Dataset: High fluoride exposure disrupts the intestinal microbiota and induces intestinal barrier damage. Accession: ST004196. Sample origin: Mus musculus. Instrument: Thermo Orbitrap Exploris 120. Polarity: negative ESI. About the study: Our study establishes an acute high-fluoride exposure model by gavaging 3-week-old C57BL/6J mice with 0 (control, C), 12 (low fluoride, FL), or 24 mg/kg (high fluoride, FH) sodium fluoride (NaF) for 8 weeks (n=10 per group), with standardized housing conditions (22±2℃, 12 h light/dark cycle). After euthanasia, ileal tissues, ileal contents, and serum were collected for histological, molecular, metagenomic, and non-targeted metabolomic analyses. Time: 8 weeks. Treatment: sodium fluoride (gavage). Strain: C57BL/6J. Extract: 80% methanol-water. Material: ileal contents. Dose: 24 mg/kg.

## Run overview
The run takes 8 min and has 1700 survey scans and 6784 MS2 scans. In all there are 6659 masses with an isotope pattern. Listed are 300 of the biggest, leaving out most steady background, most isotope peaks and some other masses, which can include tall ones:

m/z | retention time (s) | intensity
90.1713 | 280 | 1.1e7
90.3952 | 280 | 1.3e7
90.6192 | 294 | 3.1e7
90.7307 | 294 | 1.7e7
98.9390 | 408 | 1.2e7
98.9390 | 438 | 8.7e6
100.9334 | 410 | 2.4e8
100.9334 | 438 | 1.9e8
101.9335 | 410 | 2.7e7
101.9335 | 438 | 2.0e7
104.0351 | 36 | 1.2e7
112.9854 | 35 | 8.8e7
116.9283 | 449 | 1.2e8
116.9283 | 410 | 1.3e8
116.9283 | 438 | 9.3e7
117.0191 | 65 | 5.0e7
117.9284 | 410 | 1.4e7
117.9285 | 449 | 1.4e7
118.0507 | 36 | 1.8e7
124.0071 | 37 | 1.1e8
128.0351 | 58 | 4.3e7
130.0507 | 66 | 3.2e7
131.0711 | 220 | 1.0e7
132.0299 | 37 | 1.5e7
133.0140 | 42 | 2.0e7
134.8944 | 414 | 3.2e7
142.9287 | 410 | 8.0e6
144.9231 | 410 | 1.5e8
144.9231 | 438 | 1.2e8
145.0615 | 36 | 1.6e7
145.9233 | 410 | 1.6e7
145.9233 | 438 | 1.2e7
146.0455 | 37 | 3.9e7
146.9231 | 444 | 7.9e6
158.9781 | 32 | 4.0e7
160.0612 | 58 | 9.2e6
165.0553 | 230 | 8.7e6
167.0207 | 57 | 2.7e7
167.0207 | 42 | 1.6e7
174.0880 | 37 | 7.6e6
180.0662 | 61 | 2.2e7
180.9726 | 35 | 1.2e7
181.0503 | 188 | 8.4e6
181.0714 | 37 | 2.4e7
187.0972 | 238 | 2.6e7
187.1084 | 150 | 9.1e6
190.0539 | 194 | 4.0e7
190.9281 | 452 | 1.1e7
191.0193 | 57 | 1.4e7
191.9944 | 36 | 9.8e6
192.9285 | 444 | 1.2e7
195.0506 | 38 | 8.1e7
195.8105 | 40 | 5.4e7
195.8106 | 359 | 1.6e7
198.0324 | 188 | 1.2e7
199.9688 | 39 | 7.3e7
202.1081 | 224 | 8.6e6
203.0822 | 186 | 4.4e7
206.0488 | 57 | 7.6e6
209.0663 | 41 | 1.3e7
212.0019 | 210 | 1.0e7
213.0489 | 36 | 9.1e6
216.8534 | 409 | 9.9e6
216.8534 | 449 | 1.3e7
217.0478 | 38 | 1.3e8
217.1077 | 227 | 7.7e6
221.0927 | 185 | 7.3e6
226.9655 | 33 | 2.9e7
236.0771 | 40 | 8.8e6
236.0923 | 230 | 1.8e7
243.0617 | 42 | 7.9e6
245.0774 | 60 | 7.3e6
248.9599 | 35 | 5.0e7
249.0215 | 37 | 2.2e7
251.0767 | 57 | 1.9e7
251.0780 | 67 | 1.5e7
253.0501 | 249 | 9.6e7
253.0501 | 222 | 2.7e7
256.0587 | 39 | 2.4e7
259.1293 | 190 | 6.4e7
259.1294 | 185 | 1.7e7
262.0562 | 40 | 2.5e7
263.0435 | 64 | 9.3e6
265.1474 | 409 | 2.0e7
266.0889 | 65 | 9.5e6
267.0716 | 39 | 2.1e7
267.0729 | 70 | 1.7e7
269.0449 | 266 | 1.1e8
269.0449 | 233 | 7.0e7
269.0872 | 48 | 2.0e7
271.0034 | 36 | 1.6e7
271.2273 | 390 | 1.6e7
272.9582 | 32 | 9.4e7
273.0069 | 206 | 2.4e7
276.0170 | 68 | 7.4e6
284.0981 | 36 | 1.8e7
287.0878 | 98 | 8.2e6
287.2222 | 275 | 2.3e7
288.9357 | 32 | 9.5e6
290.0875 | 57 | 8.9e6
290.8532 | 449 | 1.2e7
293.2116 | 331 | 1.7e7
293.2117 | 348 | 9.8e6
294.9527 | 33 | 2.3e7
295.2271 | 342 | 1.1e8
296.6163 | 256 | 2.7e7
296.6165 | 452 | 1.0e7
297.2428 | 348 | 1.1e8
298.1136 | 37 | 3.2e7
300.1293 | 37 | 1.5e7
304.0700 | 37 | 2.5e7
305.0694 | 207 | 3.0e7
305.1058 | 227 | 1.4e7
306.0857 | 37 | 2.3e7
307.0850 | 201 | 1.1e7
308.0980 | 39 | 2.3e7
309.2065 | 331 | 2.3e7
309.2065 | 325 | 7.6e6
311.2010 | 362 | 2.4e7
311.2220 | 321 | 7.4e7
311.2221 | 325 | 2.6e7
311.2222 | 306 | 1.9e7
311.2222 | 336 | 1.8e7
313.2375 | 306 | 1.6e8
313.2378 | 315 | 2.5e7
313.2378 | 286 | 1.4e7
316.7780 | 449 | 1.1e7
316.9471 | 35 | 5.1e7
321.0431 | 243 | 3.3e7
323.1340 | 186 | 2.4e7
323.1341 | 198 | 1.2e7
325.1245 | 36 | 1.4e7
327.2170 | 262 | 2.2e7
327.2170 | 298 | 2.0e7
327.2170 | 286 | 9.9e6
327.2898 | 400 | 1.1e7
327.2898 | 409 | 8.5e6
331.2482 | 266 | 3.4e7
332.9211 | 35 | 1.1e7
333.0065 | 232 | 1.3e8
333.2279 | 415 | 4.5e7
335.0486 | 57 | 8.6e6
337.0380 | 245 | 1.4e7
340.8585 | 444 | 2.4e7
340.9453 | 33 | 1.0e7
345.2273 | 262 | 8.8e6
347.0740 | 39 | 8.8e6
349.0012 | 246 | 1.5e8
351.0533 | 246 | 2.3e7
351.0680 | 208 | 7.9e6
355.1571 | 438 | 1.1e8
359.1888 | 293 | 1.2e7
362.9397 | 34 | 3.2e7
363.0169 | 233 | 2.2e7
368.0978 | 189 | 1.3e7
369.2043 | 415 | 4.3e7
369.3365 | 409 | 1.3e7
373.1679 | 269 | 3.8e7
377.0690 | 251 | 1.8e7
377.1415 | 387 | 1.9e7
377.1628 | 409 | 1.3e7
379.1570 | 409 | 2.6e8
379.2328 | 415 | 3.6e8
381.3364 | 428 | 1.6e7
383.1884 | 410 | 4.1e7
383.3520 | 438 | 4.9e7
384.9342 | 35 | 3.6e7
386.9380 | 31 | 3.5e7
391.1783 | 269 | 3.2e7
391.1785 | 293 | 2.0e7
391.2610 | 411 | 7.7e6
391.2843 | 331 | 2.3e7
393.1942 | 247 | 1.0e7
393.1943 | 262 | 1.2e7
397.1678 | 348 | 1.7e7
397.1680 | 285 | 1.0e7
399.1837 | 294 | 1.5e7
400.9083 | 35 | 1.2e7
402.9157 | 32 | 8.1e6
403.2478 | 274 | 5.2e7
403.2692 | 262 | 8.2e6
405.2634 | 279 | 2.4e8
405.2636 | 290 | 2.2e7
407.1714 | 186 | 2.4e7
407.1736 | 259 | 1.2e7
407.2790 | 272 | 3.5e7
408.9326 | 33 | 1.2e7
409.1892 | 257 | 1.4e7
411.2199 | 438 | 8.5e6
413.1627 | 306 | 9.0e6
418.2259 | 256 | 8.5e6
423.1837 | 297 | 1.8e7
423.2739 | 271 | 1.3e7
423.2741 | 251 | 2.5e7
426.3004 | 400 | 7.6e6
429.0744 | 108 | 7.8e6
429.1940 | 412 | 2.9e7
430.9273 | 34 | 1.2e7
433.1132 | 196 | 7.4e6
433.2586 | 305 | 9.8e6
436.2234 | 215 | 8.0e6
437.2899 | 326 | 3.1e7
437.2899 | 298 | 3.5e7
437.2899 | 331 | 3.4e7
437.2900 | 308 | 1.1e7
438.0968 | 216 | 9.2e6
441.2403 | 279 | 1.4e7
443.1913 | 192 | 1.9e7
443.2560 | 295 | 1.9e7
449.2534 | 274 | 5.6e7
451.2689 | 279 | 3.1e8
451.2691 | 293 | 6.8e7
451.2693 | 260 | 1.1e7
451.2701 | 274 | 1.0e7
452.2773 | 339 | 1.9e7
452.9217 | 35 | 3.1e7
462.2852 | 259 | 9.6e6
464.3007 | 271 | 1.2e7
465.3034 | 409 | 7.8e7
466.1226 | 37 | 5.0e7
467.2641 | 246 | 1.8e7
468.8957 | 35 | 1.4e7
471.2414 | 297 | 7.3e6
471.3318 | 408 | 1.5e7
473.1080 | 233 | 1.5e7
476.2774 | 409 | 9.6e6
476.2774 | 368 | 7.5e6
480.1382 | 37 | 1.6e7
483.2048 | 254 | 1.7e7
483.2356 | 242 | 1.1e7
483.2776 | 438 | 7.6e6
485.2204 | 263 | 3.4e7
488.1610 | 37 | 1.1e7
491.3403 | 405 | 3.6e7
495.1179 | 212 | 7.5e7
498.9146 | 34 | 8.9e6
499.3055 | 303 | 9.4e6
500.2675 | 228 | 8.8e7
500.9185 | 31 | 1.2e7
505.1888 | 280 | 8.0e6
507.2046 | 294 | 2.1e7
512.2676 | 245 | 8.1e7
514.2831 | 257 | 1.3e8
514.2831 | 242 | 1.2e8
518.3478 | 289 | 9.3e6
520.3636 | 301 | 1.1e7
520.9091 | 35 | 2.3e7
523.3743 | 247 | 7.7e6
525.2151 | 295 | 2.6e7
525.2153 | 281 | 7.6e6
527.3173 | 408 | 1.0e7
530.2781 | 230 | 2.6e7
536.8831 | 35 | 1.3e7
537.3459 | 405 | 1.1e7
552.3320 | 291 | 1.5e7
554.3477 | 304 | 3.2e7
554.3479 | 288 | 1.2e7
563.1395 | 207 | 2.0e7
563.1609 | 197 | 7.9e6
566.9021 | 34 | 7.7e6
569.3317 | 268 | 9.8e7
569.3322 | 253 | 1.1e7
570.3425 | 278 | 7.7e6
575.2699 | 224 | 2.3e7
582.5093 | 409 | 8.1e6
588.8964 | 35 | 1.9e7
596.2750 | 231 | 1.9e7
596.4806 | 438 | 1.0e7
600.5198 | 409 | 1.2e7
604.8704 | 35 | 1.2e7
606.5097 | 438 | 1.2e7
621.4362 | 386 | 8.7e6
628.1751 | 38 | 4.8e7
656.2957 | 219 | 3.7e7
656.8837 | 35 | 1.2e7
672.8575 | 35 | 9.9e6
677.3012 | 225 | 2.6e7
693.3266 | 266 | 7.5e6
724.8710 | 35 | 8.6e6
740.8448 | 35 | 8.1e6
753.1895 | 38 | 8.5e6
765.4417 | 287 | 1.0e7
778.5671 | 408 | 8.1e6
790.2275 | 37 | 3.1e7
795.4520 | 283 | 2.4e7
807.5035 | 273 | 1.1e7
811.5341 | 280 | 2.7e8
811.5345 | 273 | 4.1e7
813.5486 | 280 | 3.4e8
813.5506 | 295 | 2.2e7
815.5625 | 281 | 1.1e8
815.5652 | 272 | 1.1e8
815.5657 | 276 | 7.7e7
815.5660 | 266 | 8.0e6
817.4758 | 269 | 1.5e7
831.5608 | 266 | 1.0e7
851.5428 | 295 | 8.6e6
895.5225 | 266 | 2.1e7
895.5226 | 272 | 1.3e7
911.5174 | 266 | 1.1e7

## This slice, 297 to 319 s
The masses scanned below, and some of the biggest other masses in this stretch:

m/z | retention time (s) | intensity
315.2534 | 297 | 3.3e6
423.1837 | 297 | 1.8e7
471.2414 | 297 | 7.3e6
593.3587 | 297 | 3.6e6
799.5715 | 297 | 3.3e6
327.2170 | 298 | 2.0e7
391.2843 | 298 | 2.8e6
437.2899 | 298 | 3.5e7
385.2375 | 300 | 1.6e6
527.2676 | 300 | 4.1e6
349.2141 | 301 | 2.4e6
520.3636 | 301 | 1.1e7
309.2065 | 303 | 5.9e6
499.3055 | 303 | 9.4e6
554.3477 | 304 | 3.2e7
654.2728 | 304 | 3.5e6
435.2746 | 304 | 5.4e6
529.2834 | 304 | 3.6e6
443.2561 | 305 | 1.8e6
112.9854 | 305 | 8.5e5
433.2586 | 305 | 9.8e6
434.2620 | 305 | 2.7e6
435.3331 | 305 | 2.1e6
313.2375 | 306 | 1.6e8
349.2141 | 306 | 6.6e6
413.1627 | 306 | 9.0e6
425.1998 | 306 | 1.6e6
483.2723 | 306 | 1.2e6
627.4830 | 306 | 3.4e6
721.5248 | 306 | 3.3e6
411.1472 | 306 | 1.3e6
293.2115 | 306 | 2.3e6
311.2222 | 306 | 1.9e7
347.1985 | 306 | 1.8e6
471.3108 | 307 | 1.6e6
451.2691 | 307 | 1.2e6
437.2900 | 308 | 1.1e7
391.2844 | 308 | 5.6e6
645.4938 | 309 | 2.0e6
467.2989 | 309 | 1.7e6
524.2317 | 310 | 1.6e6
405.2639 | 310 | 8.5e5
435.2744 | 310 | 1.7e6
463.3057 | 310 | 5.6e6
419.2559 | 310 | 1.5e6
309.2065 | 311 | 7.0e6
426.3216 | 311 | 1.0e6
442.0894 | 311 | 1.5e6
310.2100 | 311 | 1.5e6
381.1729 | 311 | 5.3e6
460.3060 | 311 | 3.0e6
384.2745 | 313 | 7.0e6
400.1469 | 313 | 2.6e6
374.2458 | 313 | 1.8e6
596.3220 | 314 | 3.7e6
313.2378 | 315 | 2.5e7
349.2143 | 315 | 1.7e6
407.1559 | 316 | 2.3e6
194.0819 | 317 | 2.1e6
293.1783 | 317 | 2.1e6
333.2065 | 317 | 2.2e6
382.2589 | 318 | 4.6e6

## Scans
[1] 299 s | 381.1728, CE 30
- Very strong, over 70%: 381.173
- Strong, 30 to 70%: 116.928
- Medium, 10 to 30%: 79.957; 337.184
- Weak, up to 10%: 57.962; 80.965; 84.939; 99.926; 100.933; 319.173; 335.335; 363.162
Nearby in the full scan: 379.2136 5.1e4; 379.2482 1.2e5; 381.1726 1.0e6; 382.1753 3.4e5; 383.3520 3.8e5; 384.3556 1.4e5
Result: Likely chromium adduct ion: CrC18H33O5-.

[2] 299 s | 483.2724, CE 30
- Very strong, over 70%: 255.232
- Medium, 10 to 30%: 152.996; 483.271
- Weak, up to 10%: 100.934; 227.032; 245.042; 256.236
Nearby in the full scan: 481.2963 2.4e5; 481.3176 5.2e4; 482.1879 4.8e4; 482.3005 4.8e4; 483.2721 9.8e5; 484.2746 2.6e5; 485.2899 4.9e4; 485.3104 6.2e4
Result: [M-H]- of LPG 16:0, C22H45O9P (rule-based lipid annotation).

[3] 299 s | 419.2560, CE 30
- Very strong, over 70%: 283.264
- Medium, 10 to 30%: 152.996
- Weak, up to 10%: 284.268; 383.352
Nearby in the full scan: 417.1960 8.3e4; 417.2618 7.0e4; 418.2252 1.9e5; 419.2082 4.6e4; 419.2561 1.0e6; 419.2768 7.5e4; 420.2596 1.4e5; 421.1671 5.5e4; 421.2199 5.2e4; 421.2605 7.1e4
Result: Assigned product ions: 283.264 C18H35O2-, 152.996 C3H6O5P-. Tentatively CPA(18:0/0:0), CCCCCCCCCCCCCCCCCC(=O)OCC1COP(=O)(O)O1 or a related isomer (C21H41O6P, [M-H]-).

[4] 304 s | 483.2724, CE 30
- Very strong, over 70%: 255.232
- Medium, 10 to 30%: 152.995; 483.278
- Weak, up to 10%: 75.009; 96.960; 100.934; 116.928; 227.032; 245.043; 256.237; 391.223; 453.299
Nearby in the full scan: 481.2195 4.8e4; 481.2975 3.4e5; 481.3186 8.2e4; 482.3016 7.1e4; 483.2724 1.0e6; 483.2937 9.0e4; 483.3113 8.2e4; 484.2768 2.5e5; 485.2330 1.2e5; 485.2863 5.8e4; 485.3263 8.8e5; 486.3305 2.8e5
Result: lysophosphatidylglycerol; LPG 16:0; C22H45O9P; [M-H]-. Branching and the place of the chain on the backbone are not determined.

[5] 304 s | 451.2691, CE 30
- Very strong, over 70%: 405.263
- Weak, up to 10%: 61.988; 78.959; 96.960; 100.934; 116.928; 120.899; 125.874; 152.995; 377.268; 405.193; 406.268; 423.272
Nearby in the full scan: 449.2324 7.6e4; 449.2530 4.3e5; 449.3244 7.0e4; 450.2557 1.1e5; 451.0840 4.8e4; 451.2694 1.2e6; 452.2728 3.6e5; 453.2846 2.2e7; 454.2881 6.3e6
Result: Tentative composition C25H39O7-. This ion alone may not settle the call.

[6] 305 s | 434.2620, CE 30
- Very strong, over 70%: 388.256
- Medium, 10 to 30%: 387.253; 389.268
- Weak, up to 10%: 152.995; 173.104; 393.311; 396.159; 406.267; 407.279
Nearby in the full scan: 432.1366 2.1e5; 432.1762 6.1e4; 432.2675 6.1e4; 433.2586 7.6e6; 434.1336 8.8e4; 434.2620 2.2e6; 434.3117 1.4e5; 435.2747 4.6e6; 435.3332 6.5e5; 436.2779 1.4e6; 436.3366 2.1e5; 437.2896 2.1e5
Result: Tentative composition C25H37O6-. What was isolated is the M+1 isotope of that ion.

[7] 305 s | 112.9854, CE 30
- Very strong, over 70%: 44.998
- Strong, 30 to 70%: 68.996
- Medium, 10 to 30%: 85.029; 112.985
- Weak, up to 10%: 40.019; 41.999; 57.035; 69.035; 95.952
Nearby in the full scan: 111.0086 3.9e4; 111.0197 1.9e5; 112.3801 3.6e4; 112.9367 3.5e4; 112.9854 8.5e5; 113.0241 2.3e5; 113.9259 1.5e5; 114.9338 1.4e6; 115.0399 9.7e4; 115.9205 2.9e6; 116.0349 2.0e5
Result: Ion formula C2F3O2-; adduct and structure open. Some main peaks are unassigned, so the spectrum may be mixed.

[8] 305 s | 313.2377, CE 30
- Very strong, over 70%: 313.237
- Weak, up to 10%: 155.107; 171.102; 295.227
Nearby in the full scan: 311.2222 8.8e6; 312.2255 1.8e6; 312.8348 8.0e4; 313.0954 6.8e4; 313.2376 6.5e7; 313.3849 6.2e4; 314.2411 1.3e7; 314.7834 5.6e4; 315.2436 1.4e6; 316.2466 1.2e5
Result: Assigned ions: 295.227 C18H31O3-, 171.102 C9H15O3-, 155.107 C9H15O2-. Likely formula C18H34O4 ([M-H]-, ion C18H33O4-). Likely class: Fatty Acyls.
Possible structures for C18H34O4 [M-H]- (probability): 0.11 18-hydroxy-(9,10)-epoxy-octadecanoate, O=C(O)CCCCCCCC1OC1CCCCCCCCO; 0.89 other

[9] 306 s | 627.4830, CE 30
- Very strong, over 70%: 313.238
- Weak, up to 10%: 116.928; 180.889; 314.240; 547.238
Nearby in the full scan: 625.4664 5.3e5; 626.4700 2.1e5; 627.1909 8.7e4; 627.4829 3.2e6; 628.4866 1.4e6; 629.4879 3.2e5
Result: Appears at about the same time as scan 8, and the two masses fit one molecule, C18H34O4, as [M-H]- there and [2M-H]- here. The ion is then C36H67O8-.

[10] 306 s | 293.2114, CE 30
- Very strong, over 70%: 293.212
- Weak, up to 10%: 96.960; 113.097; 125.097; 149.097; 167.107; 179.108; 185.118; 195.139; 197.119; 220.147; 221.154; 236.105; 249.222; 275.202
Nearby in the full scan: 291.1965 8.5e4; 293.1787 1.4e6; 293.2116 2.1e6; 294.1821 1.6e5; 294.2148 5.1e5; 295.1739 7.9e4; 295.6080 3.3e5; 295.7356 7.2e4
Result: Likely formula C18H30O3 ([M-H]-, ion C18H29O3-). Likely class: Fatty Acyls.

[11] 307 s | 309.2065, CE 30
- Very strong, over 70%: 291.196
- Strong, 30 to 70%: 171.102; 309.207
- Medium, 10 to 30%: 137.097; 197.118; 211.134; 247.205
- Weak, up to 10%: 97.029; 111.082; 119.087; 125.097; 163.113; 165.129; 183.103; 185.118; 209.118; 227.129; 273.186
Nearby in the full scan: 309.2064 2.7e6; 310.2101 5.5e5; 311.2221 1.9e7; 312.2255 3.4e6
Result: Ion formula C18H29O4-; adduct and structure open. This scan alone may not settle the call.

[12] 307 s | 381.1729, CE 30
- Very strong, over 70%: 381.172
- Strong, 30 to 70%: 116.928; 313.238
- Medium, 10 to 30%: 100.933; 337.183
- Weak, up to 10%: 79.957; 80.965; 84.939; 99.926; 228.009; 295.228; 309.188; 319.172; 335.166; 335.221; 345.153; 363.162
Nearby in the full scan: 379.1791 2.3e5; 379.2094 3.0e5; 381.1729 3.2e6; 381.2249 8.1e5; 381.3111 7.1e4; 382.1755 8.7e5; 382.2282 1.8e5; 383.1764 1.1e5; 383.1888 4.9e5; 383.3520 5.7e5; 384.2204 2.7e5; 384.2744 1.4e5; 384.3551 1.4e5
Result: Losses from the precursor: H2O to 363.162, CO2 to 337.183.

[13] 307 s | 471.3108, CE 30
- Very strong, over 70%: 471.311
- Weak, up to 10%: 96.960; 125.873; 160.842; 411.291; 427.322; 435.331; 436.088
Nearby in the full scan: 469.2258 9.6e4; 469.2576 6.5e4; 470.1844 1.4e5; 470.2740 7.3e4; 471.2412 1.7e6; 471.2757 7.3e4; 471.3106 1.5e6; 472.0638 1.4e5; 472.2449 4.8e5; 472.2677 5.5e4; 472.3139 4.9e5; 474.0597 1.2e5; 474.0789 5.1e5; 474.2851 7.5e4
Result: Tentative composition C29H43O5-. The spectrum may be mixed.

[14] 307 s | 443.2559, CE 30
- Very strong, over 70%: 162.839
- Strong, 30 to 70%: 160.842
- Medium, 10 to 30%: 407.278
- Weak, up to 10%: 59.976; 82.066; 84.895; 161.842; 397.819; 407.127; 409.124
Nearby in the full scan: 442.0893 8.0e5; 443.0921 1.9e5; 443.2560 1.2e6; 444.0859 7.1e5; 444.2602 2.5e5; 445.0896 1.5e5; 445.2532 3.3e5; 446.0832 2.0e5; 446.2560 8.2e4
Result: Ion formula C24H40ClO5-; adduct and structure open. Some main peaks are unassigned, so the spectrum may be mixed.

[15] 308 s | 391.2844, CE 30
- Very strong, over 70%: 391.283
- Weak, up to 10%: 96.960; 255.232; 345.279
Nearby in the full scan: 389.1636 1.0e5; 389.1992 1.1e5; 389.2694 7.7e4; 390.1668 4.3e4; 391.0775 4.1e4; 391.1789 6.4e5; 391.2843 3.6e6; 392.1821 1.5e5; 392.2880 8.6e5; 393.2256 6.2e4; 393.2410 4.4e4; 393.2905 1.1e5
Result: Ion formula C24H39O4-; adduct and structure open.

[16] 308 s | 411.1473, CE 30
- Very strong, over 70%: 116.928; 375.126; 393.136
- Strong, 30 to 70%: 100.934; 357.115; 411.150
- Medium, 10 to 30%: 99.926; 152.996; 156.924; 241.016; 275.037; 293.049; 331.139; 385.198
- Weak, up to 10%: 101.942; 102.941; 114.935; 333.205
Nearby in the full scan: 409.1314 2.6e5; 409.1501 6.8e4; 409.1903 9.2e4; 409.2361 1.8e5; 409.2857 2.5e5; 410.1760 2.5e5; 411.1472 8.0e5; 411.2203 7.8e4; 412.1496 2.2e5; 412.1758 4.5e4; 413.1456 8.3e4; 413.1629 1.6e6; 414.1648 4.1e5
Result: Losses from the precursor: 2 H2O to 375.126, 3 H2O to 357.115.

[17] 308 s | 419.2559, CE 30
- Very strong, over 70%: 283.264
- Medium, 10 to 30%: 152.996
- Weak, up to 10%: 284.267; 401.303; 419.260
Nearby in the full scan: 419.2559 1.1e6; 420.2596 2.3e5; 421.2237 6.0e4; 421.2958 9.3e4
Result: Tentatively CPA(18:0/0:0), CCCCCCCCCCCCCCCCCC(=O)OCC1COP(=O)(O)O1 or a related isomer (C21H41O6P, [M-H]-).

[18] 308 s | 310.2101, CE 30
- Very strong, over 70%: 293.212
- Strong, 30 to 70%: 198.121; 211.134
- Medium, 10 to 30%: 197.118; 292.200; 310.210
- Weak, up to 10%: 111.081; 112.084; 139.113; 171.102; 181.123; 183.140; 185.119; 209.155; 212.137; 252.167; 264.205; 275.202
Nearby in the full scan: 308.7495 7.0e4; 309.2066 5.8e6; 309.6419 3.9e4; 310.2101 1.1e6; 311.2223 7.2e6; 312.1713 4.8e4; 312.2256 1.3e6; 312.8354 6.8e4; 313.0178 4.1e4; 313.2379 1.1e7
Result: Tentative composition C18H29O4-. What was isolated is the M+1 isotope of that ion.

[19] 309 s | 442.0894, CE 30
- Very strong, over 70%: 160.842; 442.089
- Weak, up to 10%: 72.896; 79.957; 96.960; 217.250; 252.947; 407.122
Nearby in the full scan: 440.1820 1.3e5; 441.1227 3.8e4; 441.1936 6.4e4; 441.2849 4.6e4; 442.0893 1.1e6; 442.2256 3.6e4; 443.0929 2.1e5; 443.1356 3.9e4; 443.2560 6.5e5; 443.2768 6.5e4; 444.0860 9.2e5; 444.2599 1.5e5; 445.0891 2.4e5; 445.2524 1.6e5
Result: Reads as inorganic or metal-containing ion. This scan alone may not settle the call.

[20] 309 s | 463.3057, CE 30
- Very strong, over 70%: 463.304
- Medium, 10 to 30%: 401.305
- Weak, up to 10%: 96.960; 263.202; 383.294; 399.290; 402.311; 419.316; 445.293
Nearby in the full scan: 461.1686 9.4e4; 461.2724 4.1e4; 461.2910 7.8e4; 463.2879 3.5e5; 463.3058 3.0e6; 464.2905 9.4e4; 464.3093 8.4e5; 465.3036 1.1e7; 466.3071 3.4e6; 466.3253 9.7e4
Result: Ion formula C27H43O6-; adduct and structure open.

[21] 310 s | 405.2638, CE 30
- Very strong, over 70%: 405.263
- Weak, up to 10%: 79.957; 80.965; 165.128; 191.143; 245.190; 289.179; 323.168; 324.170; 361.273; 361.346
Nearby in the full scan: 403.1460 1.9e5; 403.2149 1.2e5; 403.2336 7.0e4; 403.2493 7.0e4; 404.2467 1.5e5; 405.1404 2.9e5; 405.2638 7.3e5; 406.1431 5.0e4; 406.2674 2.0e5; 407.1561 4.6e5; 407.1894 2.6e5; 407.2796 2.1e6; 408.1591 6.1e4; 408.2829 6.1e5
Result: Tentative composition C24H37O5-.

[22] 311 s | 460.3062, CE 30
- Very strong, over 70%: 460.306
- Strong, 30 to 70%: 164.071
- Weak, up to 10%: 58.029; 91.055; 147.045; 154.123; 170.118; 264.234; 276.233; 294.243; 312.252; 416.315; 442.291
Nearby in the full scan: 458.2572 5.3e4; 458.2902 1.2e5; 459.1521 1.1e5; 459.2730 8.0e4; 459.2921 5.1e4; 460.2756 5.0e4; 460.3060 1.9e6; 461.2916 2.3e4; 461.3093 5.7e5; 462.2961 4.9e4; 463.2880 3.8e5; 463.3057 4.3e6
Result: Likely formula C27H43NO5 ([M-H]-, ion C27H42NO5-). Likely class: Carboxylic acids and derivatives.
Possible structures for C27H43NO5 [M-H]- (probability): 0.17 O=C(CCCCCCCC1OC1CCCCCCCCO)NC(Cc1ccccc1)C(=O)O (in silico); 0.83 other

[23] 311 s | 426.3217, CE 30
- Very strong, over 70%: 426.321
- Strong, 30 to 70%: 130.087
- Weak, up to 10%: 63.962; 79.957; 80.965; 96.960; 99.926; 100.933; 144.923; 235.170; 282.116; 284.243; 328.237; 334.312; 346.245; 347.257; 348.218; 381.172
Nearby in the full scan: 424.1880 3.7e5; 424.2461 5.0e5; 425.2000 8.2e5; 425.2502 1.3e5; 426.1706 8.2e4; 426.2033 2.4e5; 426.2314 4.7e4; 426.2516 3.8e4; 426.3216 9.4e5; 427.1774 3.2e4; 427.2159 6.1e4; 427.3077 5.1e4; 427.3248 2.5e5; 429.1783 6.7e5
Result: Ranked ion formulas (unconfirmed): C24H44NO5- 0.38. Low-mass fragments fit 130.087 C6H12NO2-.

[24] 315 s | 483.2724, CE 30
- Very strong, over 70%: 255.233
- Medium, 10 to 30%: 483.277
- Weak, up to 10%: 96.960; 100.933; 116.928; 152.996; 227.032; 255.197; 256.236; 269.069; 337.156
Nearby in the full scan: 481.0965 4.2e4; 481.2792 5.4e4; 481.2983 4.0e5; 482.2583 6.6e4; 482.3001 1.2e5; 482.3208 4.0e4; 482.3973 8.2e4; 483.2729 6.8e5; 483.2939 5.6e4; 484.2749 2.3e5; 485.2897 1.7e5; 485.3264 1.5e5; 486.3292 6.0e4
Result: Lipid: LPG 16:0 (C22H45O9P, [M-H]-). Branching and the place of the chain on the backbone are not determined.

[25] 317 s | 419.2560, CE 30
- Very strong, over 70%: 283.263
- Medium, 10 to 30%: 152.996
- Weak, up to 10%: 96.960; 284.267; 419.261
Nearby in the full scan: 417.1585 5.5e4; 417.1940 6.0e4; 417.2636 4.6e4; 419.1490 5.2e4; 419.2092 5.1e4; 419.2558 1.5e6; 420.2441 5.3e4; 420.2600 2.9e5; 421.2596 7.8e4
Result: Assigned ions: 283.263 C18H35O2-, 152.996 C3H6O5P-. Tentatively CPA(18:0/0:0), CCCCCCCCCCCCCCCCCC(=O)OCC1COP(=O)(O)O1 or a related isomer (C21H41O6P, [M-H]-). Likely class: Glycerophospholipids.

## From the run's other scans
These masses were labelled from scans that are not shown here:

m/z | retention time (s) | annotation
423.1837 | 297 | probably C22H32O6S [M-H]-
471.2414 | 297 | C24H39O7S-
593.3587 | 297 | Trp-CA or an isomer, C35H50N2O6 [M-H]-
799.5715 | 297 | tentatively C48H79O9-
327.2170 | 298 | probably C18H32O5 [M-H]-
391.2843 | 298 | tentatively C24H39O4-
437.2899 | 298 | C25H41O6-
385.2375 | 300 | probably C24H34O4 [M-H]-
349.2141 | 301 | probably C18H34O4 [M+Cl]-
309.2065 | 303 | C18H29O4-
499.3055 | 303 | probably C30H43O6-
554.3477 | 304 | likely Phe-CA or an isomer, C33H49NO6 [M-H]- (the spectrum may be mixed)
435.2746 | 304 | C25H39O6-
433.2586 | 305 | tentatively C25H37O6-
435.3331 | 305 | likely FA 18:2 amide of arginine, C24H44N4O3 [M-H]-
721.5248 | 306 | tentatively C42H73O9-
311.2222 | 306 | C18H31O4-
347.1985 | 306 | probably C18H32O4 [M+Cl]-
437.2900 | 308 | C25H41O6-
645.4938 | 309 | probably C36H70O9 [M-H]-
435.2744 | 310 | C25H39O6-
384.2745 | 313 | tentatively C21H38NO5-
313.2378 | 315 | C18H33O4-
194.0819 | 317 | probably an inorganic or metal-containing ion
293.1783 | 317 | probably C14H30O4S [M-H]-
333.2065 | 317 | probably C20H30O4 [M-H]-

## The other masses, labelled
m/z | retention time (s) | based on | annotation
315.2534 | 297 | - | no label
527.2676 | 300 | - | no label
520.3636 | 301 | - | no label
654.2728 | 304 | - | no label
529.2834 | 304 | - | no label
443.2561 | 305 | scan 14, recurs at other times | probably C24H40ClO5- (the spectrum may be mixed) (perhaps background, or a peak's tail)
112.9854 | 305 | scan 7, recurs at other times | probably C2F3O2- (the spectrum may be mixed) (perhaps background, or a peak's tail)
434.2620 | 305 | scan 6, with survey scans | probably an isotope peak of 433.2586
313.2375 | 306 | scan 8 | probably C18H34O4 [M-H]-
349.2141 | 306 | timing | probably [M+Cl]- of the molecule that gives 313.2375 (C18H34O4)
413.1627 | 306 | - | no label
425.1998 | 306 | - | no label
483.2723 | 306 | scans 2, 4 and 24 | LPG 16:0, C22H45O9P [M-H]-
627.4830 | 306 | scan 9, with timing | probably [2M-H]- of the molecule that gives 313.2375 (C18H34O4)
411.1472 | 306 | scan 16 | no label
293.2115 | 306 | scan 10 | probably C18H30O3 [M-H]-
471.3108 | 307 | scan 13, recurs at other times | tentatively C29H43O5- (the spectrum may be mixed) (perhaps background, or a peak's tail)
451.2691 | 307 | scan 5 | tentatively C25H39O7-
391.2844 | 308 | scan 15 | probably C24H39O4-
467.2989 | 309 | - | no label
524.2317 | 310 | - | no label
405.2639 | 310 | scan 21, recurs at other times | tentatively C24H37O5- (perhaps background, or a peak's tail)
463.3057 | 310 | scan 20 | C27H43O6-
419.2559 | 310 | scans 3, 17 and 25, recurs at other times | tentatively CPA(18:0/0:0) or an isomer, C21H41O6P [M-H]- (perhaps background, or a peak's tail)
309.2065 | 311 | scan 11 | probably C18H29O4-
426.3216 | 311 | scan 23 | no label
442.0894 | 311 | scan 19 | probably an inorganic or metal-containing ion
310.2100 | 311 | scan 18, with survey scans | probably an isotope peak of 309.2065
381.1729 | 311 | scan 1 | probably a chromium adduct ion
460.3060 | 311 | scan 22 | probably C27H43NO5 [M-H]-
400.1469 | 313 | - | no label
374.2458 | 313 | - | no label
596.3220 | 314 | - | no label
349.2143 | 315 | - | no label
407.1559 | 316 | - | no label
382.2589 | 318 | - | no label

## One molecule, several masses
- At 306 s, 3 masses probably come from one molecule, C18H34O4: 313.2375 [M-H]-, 349.2141 [M+Cl]- and 627.4830 [2M-H]-.